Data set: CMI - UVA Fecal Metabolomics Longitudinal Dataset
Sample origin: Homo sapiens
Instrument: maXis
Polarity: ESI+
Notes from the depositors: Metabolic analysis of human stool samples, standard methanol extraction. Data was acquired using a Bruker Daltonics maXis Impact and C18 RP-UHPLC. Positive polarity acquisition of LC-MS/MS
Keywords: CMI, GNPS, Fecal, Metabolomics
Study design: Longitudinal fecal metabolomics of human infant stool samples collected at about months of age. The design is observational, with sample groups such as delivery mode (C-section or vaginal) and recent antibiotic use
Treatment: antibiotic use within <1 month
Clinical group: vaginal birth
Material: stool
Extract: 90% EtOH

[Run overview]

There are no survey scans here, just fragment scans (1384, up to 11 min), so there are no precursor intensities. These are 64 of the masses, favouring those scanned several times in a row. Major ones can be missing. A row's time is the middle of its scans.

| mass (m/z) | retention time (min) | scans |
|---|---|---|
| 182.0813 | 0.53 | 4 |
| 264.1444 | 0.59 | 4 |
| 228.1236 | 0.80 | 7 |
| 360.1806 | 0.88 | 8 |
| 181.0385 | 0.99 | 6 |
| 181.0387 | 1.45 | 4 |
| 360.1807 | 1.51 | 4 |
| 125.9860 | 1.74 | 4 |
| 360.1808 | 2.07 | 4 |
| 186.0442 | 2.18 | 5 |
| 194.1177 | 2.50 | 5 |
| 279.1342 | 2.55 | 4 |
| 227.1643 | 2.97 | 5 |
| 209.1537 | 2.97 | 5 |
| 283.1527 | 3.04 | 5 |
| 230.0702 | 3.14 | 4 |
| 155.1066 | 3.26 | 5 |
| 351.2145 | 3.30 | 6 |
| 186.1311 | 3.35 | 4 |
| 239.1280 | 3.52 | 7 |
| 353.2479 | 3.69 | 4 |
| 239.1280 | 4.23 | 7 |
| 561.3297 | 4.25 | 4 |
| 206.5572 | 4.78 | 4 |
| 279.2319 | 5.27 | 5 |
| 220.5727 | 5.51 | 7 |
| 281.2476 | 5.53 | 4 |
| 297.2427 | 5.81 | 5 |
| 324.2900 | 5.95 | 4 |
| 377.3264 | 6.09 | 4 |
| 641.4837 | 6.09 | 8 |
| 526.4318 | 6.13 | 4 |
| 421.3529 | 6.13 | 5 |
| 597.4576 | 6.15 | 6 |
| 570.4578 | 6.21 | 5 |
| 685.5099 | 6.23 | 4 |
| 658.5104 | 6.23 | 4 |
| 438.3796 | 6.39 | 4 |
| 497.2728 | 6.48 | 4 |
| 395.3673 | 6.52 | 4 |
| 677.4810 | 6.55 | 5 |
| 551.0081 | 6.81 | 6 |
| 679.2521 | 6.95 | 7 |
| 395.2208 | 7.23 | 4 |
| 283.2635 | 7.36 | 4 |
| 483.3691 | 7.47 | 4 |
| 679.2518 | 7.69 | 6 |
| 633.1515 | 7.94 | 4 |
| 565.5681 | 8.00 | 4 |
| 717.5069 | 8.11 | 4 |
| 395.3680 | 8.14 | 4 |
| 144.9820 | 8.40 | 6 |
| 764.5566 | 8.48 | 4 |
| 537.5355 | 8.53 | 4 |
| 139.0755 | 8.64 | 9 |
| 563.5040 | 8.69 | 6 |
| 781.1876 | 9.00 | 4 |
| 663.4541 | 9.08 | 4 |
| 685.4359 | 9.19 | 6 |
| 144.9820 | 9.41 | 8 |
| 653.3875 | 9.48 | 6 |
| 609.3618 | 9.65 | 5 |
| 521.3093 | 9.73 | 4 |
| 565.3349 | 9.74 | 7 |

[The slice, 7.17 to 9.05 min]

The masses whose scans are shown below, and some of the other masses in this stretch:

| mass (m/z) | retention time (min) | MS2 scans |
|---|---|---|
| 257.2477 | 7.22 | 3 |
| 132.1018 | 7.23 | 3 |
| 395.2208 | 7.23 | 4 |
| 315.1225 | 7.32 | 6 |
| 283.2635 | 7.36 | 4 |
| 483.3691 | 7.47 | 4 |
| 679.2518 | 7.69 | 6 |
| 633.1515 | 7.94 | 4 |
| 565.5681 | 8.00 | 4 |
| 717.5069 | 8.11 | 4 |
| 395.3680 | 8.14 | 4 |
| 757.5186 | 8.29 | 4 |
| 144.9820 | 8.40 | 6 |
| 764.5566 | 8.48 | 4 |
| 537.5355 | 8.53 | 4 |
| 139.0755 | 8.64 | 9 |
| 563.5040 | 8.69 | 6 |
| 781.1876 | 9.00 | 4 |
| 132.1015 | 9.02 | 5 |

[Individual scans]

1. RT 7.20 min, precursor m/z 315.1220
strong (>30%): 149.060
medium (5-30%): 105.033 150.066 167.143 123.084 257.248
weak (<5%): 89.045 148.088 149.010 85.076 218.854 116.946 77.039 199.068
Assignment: Tentatively Diethylene glycol dibenzoate, O=C(OCCOCCOC(=O)c1ccccc1)c1ccccc1 or a related isomer (C18H18O5, [M+H]+). This scan alone may not settle the call. Confidence 0.54.
Candidates for C18H18O5 [M+H]+, with the chance of each:
- 0.35 Diethylene glycol dibenzoate, O=C(OCCOCCOC(=O)c1ccccc1)c1ccccc1
- 0.65 other
Peak formulas, by exact mass:
- 105.033 C7H5O+
- 149.060 C9H9O2+

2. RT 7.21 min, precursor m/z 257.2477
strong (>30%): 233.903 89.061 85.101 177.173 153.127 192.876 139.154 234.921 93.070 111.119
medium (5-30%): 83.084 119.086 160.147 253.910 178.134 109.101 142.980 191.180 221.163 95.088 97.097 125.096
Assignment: No confident match or formula.

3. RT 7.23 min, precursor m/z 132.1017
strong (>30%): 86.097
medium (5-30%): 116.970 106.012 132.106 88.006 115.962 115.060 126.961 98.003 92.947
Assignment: Tentative composition C6H14NO2+. This scan alone may not settle the call. Confidence 0.70.
Candidates for C6H13NO2 [M+H]+, with the chance of each:
- 0.08 Leucine, CC(C)CC(N)C(=O)O
- 0.04 Isoleucine, CCC(C)C(N)C(=O)O
- 0.03 Norleucine, CCCCC(N)C(=O)O
- 0.85 other
Peak formulas, by exact mass:
- 86.097 C5H12N+

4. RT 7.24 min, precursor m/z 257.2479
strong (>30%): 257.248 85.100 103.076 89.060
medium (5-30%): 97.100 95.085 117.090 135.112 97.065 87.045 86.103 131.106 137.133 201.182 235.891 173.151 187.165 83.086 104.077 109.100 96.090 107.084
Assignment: Ion formula C16H33O2+; adduct and structure open.

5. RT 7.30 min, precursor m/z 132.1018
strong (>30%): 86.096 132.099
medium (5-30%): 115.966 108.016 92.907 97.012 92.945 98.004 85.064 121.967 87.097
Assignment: Likely formula C6H13NO2 ([M+H]+, ion C6H14NO2+).

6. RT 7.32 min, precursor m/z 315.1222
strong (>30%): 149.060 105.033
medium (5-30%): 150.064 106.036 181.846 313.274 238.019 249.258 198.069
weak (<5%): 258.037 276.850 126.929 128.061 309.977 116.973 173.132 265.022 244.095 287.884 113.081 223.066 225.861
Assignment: [M+H]+ of C18H18O5; best candidate, uncertain: Diethylene glycol dibenzoate, O=C(OCCOCCOC(=O)c1ccccc1)c1ccccc1. This scan alone may not settle the call. Confidence 0.59.
Candidates for C18H18O5 [M+H]+, with the chance of each:
- 0.59 Diethylene glycol dibenzoate, O=C(OCCOCCOC(=O)c1ccccc1)c1ccccc1
- 0.41 other
Peak formulas, by exact mass:
- 105.033 C7H5O+
- 149.060 C9H9O2+

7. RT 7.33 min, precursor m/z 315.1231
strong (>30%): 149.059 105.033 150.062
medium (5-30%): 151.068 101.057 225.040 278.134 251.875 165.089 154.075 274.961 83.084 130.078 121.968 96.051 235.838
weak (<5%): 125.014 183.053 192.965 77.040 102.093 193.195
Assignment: Tentatively Diethylene glycol dibenzoate, O=C(OCCOCCOC(=O)c1ccccc1)c1ccccc1 or a related isomer (C18H18O5, [M+H]+). This scan alone may not settle the call. Confidence 0.60.
Candidates for C18H18O5 [M+H]+, with the chance of each:
- 0.39 Diethylene glycol dibenzoate, O=C(OCCOCCOC(=O)c1ccccc1)c1ccccc1
- 0.61 other
Peak formulas, by exact mass:
- 105.033 C7H5O+
- 149.059 C9H9O2+

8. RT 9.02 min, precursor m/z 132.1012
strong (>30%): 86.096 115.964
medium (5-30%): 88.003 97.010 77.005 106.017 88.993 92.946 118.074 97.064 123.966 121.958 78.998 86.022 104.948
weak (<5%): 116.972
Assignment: Neutral losses: CH2O2 to 86.096. Small ions: 86.096 C5H12N+. Often a marker: 86.096 (leucine or isoleucine immonium); isomers are possible.

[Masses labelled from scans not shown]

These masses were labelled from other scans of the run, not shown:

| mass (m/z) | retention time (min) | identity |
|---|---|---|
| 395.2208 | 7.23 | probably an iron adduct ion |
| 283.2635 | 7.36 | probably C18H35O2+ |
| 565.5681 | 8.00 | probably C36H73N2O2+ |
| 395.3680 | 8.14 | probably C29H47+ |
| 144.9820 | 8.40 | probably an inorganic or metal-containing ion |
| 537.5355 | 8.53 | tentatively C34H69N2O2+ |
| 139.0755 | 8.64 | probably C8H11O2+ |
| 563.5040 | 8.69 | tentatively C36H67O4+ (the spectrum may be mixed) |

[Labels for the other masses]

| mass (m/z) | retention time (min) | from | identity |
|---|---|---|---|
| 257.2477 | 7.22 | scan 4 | probably C16H33O2+ |
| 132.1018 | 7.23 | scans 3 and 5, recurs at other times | probably C6H13NO2 [M+H]+ (perhaps background, or a peak's tail) |
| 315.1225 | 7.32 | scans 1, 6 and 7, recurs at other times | tentatively Diethylene glycol dibenzoate or an isomer, C18H18O5 [M+H]+, usually a lab contaminant (perhaps background, or a peak's tail) |
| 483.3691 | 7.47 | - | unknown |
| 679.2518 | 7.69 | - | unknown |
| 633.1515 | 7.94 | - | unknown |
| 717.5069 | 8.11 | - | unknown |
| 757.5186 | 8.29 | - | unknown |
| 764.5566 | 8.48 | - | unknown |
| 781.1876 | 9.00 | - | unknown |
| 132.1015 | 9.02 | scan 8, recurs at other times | unknown (perhaps background, or a peak's tail) |